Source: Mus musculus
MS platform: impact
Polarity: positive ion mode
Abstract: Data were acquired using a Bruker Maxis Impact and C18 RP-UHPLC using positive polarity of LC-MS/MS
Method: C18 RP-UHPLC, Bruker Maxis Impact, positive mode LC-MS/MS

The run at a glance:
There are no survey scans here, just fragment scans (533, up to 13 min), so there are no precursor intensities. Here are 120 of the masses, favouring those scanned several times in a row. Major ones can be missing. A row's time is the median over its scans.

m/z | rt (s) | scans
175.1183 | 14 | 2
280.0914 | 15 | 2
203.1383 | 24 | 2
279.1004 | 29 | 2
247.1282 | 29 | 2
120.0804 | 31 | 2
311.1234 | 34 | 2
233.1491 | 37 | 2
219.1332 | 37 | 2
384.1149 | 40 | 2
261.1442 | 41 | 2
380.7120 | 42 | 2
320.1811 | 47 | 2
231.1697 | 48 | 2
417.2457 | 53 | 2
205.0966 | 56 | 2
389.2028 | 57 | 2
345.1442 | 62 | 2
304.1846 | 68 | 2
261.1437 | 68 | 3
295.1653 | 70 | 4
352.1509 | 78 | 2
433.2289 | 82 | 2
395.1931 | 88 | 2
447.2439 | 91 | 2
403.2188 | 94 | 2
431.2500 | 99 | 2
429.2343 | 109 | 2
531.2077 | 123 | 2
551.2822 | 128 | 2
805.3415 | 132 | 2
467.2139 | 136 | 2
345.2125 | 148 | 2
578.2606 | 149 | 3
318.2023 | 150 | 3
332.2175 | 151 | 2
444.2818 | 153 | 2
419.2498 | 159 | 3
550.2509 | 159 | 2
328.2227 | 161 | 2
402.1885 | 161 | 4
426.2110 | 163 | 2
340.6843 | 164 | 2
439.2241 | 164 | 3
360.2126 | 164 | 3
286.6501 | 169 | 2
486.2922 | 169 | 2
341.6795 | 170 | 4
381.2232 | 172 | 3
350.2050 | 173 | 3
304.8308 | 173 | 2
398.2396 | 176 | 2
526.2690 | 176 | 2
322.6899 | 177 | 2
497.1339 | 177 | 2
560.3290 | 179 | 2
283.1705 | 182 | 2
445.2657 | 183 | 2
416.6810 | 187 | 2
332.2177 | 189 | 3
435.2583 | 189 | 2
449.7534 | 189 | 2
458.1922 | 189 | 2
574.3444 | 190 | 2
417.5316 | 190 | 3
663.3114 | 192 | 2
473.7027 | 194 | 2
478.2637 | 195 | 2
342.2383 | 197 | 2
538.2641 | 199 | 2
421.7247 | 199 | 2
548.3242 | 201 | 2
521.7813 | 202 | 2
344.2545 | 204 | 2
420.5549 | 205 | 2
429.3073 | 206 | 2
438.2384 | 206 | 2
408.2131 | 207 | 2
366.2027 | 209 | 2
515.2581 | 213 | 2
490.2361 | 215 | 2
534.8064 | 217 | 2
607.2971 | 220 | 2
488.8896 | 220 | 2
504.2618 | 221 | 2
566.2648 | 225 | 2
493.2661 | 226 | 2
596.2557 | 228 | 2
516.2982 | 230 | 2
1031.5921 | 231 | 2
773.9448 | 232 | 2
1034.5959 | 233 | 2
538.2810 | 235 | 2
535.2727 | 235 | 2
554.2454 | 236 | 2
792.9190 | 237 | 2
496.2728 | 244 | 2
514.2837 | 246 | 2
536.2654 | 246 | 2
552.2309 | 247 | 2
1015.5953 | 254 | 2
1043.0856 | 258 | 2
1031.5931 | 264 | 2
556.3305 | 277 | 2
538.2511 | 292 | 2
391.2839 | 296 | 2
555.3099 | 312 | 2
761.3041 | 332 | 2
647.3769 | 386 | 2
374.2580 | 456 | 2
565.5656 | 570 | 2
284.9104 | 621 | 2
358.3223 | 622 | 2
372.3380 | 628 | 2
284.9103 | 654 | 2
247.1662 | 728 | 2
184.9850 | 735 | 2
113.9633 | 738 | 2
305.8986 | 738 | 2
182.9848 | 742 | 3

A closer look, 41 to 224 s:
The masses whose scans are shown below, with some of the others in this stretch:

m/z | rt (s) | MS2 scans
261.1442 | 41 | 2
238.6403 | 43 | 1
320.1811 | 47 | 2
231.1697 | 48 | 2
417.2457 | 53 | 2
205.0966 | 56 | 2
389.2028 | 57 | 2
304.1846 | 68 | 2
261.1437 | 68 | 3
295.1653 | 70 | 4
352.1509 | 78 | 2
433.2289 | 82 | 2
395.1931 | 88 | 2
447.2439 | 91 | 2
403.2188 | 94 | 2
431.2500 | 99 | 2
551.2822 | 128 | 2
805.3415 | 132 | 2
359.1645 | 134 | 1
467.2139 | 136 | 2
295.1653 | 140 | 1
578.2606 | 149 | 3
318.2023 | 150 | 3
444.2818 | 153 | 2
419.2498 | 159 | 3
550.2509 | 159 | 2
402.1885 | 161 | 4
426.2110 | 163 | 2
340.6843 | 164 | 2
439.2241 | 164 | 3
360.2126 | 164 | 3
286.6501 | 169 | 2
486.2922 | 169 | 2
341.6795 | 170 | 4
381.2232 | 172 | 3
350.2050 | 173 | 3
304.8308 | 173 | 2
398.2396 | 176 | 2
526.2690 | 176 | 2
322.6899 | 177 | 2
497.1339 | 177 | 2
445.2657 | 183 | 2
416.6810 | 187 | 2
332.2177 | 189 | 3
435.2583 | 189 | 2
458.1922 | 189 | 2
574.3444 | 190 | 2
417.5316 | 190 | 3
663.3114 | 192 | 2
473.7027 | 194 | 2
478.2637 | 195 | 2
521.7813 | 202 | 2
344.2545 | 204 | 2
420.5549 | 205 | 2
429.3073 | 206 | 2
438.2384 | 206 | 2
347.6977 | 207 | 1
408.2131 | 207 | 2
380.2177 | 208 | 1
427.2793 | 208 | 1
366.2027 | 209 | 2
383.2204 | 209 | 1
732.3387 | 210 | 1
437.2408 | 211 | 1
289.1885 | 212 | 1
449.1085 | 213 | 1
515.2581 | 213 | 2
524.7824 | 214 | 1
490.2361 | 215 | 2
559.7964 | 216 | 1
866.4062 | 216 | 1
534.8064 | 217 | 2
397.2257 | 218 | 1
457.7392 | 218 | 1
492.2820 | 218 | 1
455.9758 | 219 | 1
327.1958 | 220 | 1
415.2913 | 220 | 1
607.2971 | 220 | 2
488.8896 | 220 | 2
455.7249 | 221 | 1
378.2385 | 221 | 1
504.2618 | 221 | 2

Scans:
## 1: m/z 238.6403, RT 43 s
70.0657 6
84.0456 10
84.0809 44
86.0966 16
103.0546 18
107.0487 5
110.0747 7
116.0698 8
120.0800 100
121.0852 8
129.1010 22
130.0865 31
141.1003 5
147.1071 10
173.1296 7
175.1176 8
Formula: undetermined. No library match.

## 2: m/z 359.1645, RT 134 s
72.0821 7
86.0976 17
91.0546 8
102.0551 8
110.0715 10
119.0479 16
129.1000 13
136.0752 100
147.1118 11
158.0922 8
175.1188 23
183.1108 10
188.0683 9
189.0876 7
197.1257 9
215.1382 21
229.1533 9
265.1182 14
By mass alone: 147.1118 C6H15N2O2+, 136.0752 C8H10NO+, 102.0551 C4H8NO2+, 91.0546 C7H7+. Often a marker: 136.0752 (tyrosine immonium); isomers are possible. Formula: undetermined. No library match.

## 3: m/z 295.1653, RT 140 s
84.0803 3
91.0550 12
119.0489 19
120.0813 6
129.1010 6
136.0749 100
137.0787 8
[M+H]+ of C15H22N2O4; probably H-Tyr-Ile-OH, CCC(C)C(NC(=O)C(N)Cc1ccc(O)cc1)C(=O)O or a near isomer. This scan alone may not settle the call.
Possible structures for C15H22N2O4 [M+H]+ (probability): 29% H-Tyr-Ile-OH, CCC(C)C(NC(=O)C(N)Cc1ccc(O)cc1)C(=O)O; 15% H-Tyr-Leu-OH, CC(C)CC(NC(=O)C(N)Cc1ccc(O)cc1)C(=O)O; 3% H-Leu-Tyr-OH, CC(C)CC(N)C(=O)NC(Cc1ccc(O)cc1)C(=O)O; 53% not listed
Annotated peaks: 136.0749 = C8H10NO+; 119.0489 = C8H7O+

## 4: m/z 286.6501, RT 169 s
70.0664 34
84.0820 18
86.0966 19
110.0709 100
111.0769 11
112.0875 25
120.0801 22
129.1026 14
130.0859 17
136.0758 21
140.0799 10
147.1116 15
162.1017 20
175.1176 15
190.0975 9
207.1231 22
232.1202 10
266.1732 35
By mass alone: 86.0966 C5H12N+. Often a marker: 86.0966 (leucine or isoleucine immonium); isomers are possible. Formula: undetermined. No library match.

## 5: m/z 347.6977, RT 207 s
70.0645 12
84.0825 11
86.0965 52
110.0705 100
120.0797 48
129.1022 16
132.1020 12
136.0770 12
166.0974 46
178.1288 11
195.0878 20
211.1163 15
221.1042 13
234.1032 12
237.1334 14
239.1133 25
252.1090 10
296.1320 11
By mass alone: 132.1020 C6H14NO2+, 110.0705 C5H8N3+, 86.0965 C5H12N+, 70.0645 C4H8N+. Often a marker: 110.0705 (histidine immonium), 86.0965 (leucine or isoleucine immonium); isomers are possible. Formula: undetermined. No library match.

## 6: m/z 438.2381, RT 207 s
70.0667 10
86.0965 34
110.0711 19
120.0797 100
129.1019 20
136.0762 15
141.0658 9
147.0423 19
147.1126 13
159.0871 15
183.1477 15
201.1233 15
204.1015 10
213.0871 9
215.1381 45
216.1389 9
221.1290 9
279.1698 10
[M+H]+ of C25H31N3O4; best candidate, uncertain: Dicoumaroyl Spermidine, O=C(C=Cc1ccc(O)cc1)NCCCCNCCCNC(=O)C=Cc1ccc(O)cc1. This scan alone may not settle the call.
Possible structures for C25H31N3O4 [M+H]+ (probability): 50% Dicoumaroyl Spermidine, O=C(C=Cc1ccc(O)cc1)NCCCCNCCCNC(=O)C=Cc1ccc(O)cc1; 50% not listed
Annotated peaks: 279.1698 = C15H23N2O3+; 215.1381 = C10H19N2O3+; 213.0871 = C9H13N2O4+; 204.1015 = C12H14NO2+; 201.1233 = C9H17N2O3+; 183.1477 = C10H19N2O+; 147.1126 = C6H15N2O2+; 147.0423 = C7H5N3O+•; 141.0658 = C6H9N2O2+; 110.0711 = C5H8N3+; 86.0965 = C5H12N+

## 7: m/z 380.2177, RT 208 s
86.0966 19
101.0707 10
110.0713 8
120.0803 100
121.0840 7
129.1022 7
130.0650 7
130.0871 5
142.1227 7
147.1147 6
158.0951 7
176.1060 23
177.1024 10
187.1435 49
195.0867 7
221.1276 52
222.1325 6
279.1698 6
[M+H]+ of C19H29N3O5; a weak lead is Thr-Leu-Phe, CC(C)CC(NC(=O)C(N)C(C)O)C(=O)NC(Cc1ccccc1)C(=O)O or something close to it.
Possible structures for C19H29N3O5 [M+H]+ (probability): 9% Thr-Leu-Phe, CC(C)CC(NC(=O)C(N)C(C)O)C(=O)NC(Cc1ccccc1)C(=O)O; 6% Thr-Phe-Leu, CC(C)CC(NC(=O)C(Cc1ccccc1)NC(=O)C(N)C(C)O)C(=O)O; 4% Thr-Phe-Ile, CCC(C)C(NC(=O)C(Cc1ccccc1)NC(=O)C(N)C(C)O)C(=O)O; 4% Thr-Ile-Phe, CCC(C)C(NC(=O)C(N)C(C)O)C(=O)NC(Cc1ccccc1)C(=O)O; 77% not listed
Annotated peaks: 279.1698 = C15H23N2O3+; 221.1276 = C12H17N2O2+; 187.1435 = C9H19N2O2+; 177.1024 = C10H13N2O+; 176.1060 = C11H14NO+; 158.0951 = C11H12N+; 142.1227 = C8H16NO+; 130.0650 = C9H8N+; 110.0713 = C5H8N3+; 101.0707 = C4H9N2O+; 86.0966 = C5H12N+

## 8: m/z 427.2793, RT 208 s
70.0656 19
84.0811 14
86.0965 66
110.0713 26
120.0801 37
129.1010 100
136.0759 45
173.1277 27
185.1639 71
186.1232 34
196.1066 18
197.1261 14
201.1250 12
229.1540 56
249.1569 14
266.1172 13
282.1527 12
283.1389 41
By mass alone: 136.0759 C8H10NO+, 86.0965 C5H12N+, 84.0811 C5H10N+, 70.0656 C4H8N+. Often a marker: 136.0759 (tyrosine immonium), 86.0965 (leucine or isoleucine immonium), 70.0656 (proline immonium); isomers are possible. Formula: undetermined. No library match.

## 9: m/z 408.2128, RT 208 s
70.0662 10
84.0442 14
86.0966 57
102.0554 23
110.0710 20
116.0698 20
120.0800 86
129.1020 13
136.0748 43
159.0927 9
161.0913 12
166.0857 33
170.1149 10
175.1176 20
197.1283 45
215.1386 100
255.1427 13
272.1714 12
[M+H]+ of C20H29N3O6; a weak lead is Glu-Leu-Phe, CC(C)CC(NC(=O)C(N)CCC(=O)O)C(=O)NC(Cc1ccccc1)C(=O)O or something close to it. Likely class: Polypeptides.
Annotated peaks: 215.1386 = C10H19N2O3+; 197.1283 = C10H17N2O2+; 166.0857 = C9H12NO2+; 161.0913 = C6H13N2O3+; 136.0748 = C8H10NO+; 116.0698 = C5H10NO2+; 110.0710 = C5H8N3+; 102.0554 = C4H8NO2+; 86.0966 = C5H12N+; 84.0442 = C4H6NO+

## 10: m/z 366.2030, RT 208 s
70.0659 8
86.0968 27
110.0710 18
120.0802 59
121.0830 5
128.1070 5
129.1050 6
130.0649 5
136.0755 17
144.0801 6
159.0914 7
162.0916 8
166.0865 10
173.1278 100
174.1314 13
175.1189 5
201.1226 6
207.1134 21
[M+H]+ of C18H27N3O5; a weak lead is Ser-Leu-Phe, CC(C)CC(NC(=O)C(N)CO)C(=O)NC(Cc1ccccc1)C(=O)O or something close to it.
Possible structures for C18H27N3O5 [M+H]+ (probability): 25% Ser-Leu-Phe, CC(C)CC(NC(=O)C(N)CO)C(=O)NC(Cc1ccccc1)C(=O)O; 7% Ser-Ile-Phe, CCC(C)C(NC(=O)C(N)CO)C(=O)NC(Cc1ccccc1)C(=O)O; 68% not listed
Annotated peaks: 201.1226 = C9H17N2O3+; 173.1278 = C8H17N2O2+; 166.0865 = C9H12NO2+; 162.0916 = C10H12NO+; 159.0914 = C10H11N2+; 144.0801 = C10H10N+; 136.0755 = C8H10NO+; 130.0649 = C9H8N+; 128.1070 = C7H14NO+; 110.0710 = C5H8N3+; 86.0968 = C5H12N+

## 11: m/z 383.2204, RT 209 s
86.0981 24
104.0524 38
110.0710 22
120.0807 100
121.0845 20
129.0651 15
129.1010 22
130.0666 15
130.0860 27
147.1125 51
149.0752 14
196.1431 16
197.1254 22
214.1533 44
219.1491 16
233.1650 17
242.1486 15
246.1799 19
By mass alone: 147.1125 C6H15N2O2+, 130.0860 C6H12NO2+, 129.0651 C5H9N2O2+, 110.0710 C5H8N3+. Often a marker: 110.0710 (histidine immonium); isomers are possible. Formula: undetermined. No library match.

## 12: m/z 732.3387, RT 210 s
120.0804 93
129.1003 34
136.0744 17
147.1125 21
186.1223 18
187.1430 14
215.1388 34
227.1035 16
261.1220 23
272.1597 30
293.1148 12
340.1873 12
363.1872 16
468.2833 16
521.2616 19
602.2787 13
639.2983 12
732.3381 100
By mass alone: 147.1125 C6H15N2O2+. Formula: undetermined. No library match.

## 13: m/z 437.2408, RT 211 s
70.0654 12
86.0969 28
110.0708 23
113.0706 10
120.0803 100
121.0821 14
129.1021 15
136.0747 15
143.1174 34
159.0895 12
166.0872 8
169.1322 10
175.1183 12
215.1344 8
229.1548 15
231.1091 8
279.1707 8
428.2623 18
Ion C21H33N4O6+, likely [M+H]+ of C21H32N4O6; structure open. This scan alone may not settle the call.
Annotated peaks: 279.1707 = C15H23N2O3+; 229.1548 = C11H21N2O3+; 175.1183 = C6H15N4O2+; 169.1322 = C9H17N2O+; 143.1174 = C7H15N2O+; 136.0747 = C8H10NO+; 113.0706 = C5H9N2O+; 110.0708 = C5H8N3+; 86.0969 = C5H12N+; 70.0654 = C4H8N+

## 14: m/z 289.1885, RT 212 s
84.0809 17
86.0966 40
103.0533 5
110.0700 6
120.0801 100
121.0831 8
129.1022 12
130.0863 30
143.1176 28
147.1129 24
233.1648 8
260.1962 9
By mass alone: 143.1176 C7H15N2O+, 130.0863 C6H12NO2+, 86.0966 C5H12N+, 84.0809 C5H10N+. Often a marker: 86.0966 (leucine or isoleucine immonium), 84.0809 (lysine or pipecolate immonium); isomers are possible. Formula: undetermined. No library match.

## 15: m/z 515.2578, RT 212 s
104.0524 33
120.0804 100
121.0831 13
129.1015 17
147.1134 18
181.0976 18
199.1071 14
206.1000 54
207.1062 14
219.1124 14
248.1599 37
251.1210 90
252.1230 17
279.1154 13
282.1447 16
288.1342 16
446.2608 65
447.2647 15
Formula: undetermined. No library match.

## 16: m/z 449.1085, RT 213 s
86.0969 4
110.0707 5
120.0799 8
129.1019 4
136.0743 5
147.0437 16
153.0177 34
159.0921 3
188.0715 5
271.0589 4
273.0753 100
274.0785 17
Ion formula C21H21O11+; adduct and structure open. This scan alone may not settle the call.
Annotated peaks: 273.0753 = C15H13O5+; 153.0177 = C7H5O4+; 147.0437 = C9H7O2+

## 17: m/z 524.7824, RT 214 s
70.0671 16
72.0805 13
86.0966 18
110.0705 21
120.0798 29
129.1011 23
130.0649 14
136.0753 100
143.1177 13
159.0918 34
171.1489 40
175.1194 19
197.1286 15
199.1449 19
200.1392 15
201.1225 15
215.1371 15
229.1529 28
By mass alone: 171.1489 C9H19N2O+, 143.1177 C7H15N2O+, 136.0753 C8H10NO+, 130.0649 C9H8N+, 110.0705 C5H8N3+, 86.0966 C5H12N+, 72.0805 C4H10N+. Often a marker: 136.0753 (tyrosine immonium), 110.0705 (histidine immonium), 86.0966 (leucine or isoleucine immonium); isomers are possible. Formula: undetermined. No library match.

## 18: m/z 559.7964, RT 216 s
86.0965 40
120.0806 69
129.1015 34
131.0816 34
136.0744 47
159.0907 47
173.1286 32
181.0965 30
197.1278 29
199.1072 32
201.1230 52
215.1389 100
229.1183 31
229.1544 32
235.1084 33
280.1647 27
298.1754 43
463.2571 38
By mass alone: 159.0907 C10H11N2+, 86.0965 C5H12N+. Often a marker: 159.0907 (tryptophan immonium), 86.0965 (leucine or isoleucine immonium); isomers are possible. Formula: undetermined. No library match.

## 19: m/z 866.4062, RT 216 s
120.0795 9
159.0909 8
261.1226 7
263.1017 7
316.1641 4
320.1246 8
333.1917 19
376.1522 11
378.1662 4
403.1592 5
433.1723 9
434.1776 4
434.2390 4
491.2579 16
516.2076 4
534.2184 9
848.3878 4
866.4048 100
Ion formula probably C41H56N9O12+.
Annotated peaks: 866.4048 = C41H56N9O12+ precursor; 848.3878 = C41H54N9O11+ loss of H2O; 333.1917 = C17H25N4O3+; 316.1641 = C17H22N3O3+; 263.1017 = C13H15N2O4+; 261.1226 = C14H17N2O3+; 159.0909 = C10H11N2+

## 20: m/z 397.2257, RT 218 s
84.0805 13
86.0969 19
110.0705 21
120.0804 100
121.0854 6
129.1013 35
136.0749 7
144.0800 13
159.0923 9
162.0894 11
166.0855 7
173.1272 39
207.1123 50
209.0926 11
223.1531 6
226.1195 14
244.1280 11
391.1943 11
By mass alone: 144.0800 C10H10N+, 110.0705 C5H8N3+, 86.0969 C5H12N+, 84.0805 C5H10N+. Often a marker: 110.0705 (histidine immonium), 86.0969 (leucine or isoleucine immonium); isomers are possible. Formula: undetermined. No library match.

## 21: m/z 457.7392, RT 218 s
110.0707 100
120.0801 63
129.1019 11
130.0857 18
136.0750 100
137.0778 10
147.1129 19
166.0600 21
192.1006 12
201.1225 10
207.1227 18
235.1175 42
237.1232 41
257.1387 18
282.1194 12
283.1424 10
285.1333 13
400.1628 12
By mass alone: 130.0857 C6H12NO2+, 110.0707 C5H8N3+. Often a marker: 110.0707 (histidine immonium); isomers are possible. Formula: undetermined. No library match.

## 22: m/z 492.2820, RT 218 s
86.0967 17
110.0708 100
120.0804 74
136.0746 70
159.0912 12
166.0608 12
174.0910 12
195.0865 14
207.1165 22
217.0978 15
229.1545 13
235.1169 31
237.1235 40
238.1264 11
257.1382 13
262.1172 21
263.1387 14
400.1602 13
Ion C24H38N5O6+, likely [M+H]+ of C24H37N5O6; structure open. Likely class: Polypeptides. This scan alone may not settle the call.
Possible structures for C24H37N5O6 [M+H]+ (probability): 7% CCC(C)C(NC(=O)C(NC(=O)C(CC(N)=O)NC(=O)C(N)Cc1ccccc1)C(C)C)C(=O)O (in silico); 6% CC(C)CC(NC(=O)C(NC(=O)C(CC(N)=O)NC(=O)C(N)Cc1ccccc1)C(C)C)C(=O)O (in silico); 87% not listed
Annotated peaks: 263.1387 = C14H19N2O3+; 262.1172 = C13H16N3O3+; 237.1235 = C12H17N2O3+; 235.1169 = C10H19O6+; 229.1545 = C11H21N2O3+; 207.1165 = C16H15+; 174.0910 = C11H12NO+; 166.0608 = C7H8N3O2+; 159.0912 = C10H11N2+; 136.0746 = C8H10NO+; 110.0708 = C5H8N3+; 86.0967 = C5H12N+

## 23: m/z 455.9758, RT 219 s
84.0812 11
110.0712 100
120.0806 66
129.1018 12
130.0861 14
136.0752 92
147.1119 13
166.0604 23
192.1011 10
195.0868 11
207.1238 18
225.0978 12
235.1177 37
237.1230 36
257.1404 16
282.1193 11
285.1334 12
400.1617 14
By mass alone: 147.1119 C6H15N2O2+, 136.0752 C8H10NO+, 130.0861 C6H12NO2+, 84.0812 C5H10N+. Often a marker: 136.0752 (tyrosine immonium); isomers are possible. Formula: undetermined. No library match.

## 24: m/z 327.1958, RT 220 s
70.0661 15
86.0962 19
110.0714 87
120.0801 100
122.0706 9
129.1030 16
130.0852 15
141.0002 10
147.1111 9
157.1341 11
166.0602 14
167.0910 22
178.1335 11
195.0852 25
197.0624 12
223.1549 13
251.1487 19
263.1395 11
By mass alone: 122.0706 C6H8N3+, 86.0962 C5H12N+. Often a marker: 86.0962 (leucine or isoleucine immonium); isomers are possible. Formula: undetermined. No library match.

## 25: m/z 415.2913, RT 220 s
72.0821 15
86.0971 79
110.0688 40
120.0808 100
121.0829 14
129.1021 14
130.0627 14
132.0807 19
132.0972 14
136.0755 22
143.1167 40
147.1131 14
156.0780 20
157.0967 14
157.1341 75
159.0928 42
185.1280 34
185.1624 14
Ion formula probably C20H39N4O5+.
Annotated peaks: 185.1280 = C9H17N2O2+; 157.0967 = C7H13N2O2+; 147.1131 = C6H15N2O2+; 143.1167 = C7H15N2O+; 136.0755 = C8H10NO+; 132.0807 = C9H10N+; 86.0971 = C5H12N+

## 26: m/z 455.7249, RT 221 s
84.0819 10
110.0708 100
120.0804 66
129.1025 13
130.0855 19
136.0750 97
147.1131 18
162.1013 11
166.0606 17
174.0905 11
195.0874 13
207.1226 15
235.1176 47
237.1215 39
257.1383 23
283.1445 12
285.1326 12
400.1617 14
By mass alone: 162.1013 C9H12N3+, 110.0708 C5H8N3+. Often a marker: 110.0708 (histidine immonium); isomers are possible. Formula: undetermined. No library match.

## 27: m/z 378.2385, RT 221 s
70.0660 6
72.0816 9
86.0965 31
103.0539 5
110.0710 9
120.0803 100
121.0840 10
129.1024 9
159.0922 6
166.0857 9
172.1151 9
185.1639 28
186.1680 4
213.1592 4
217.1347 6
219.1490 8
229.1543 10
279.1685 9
Ion C20H32N3O4+, likely [M+H]+ of C20H31N3O4; structure open. Likely class: Polypeptides.
Possible structures for C20H31N3O4 [M+H]+ (probability): 19% Val-Leu-Phe, CC(C)CC(NC(=O)C(N)C(C)C)C(=O)NC(Cc1ccccc1)C(=O)O; 8% Val-Ile-Phe, CCC(C)C(NC(=O)C(N)C(C)C)C(=O)NC(Cc1ccccc1)C(=O)O; 73% not listed
Annotated peaks: 279.1685 = C15H23N2O3+ loss of C5H9NO; 229.1543 = C11H21N2O3+; 219.1490 = C13H19N2O+; 213.1592 = C11H21N2O2+; 185.1639 = C10H21N2O+; 166.0857 = C9H12NO2+; 110.0710 = C5H8N3+; 103.0539 = C8H7+; 86.0965 = C5H12N+

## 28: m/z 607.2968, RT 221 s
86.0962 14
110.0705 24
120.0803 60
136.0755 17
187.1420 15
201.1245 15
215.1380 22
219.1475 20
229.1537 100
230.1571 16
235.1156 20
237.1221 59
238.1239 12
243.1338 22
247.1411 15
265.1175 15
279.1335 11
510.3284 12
By mass alone: 136.0755 C8H10NO+, 110.0705 C5H8N3+, 86.0962 C5H12N+. Often a marker: 136.0755 (tyrosine immonium), 110.0705 (histidine immonium); isomers are possible. Formula: undetermined. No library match.

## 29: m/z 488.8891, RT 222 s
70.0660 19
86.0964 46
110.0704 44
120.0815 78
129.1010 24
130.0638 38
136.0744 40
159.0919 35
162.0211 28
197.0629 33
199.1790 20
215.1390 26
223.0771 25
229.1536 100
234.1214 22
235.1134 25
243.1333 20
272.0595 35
By mass alone: 110.0704 C5H8N3+, 86.0964 C5H12N+. Often a marker: 110.0704 (histidine immonium), 86.0964 (leucine or isoleucine immonium); isomers are possible. Formula: undetermined. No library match.

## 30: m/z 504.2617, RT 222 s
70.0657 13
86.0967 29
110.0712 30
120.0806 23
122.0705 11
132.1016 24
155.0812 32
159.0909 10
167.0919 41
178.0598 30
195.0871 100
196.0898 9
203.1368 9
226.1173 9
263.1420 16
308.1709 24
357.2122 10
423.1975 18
By mass alone: 159.0909 C10H11N2+, 155.0812 C7H11N2O2+, 132.1016 C6H14NO2+, 122.0705 C6H8N3+, 86.0967 C5H12N+. Often a marker: 86.0967 (leucine or isoleucine immonium); isomers are possible. Formula: undetermined. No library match.

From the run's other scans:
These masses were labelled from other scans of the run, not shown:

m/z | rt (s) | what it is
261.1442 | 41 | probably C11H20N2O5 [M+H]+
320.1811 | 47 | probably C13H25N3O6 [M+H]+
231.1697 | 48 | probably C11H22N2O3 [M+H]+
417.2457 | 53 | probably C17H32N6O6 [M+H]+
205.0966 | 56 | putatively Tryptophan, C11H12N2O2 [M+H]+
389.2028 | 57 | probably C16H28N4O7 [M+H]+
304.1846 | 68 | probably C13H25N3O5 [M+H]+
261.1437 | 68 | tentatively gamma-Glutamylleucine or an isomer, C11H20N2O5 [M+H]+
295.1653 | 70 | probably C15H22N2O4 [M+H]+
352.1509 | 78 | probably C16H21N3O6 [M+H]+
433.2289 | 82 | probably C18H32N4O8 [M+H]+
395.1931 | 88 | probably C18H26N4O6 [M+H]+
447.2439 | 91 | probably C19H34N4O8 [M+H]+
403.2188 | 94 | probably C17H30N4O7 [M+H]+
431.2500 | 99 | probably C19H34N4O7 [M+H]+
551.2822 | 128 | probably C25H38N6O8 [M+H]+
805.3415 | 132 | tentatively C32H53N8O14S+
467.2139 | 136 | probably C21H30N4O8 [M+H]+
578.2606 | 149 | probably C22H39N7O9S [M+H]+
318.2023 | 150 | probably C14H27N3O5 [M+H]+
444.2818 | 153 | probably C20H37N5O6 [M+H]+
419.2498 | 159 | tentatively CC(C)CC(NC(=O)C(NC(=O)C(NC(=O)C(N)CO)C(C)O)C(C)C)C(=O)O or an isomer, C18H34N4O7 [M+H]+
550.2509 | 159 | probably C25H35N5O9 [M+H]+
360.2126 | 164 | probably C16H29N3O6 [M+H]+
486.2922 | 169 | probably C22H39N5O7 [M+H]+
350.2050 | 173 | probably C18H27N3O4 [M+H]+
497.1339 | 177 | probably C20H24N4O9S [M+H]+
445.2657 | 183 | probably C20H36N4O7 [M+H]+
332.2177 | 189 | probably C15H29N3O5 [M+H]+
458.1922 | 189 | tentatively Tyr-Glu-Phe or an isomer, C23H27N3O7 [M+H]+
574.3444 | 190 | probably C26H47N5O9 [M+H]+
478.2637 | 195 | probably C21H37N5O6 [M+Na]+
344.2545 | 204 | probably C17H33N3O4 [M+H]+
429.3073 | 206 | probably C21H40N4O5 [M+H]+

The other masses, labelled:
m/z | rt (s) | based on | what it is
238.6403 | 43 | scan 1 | not assigned
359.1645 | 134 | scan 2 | not assigned
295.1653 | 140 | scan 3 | likely H-Tyr-Ile-OH or an isomer, C15H22N2O4 [M+H]+
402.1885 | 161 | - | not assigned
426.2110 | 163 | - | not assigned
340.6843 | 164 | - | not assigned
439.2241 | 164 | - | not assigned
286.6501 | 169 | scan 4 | not assigned
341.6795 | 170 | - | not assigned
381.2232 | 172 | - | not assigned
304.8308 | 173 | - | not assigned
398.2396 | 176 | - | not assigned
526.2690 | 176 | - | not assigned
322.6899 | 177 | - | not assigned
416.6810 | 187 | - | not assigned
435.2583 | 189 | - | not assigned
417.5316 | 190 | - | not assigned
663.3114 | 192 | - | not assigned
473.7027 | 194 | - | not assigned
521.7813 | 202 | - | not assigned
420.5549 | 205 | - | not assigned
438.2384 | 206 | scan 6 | tentatively Dicoumaroyl Spermidine, C25H31N3O4 [M+H]+
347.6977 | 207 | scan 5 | not assigned
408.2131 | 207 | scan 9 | tentatively Glu-Leu-Phe or an isomer, C20H29N3O6 [M+H]+
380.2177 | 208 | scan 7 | tentatively Thr-Leu-Phe or an isomer, C19H29N3O5 [M+H]+
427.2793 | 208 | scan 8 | not assigned
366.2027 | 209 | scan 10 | tentatively Ser-Leu-Phe or an isomer, C18H27N3O5 [M+H]+
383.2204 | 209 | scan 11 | not assigned
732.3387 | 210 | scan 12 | not assigned
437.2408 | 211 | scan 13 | probably C21H32N4O6 [M+H]+
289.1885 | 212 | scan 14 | not assigned
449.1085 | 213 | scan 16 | probably C21H21O11+
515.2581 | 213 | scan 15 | not assigned
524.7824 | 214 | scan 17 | not assigned
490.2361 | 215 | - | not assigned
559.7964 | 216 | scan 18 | not assigned
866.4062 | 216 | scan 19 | tentatively C41H56N9O12+
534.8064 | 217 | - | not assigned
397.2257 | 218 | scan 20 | not assigned
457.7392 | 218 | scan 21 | not assigned
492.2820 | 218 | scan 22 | probably C24H37N5O6 [M+H]+
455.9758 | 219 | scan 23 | not assigned
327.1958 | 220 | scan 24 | not assigned
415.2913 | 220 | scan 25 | tentatively C20H39N4O5+
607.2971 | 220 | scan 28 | not assigned
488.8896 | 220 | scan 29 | not assigned
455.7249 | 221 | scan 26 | not assigned
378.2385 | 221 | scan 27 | probably C20H31N3O4 [M+H]+
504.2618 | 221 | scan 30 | not assigned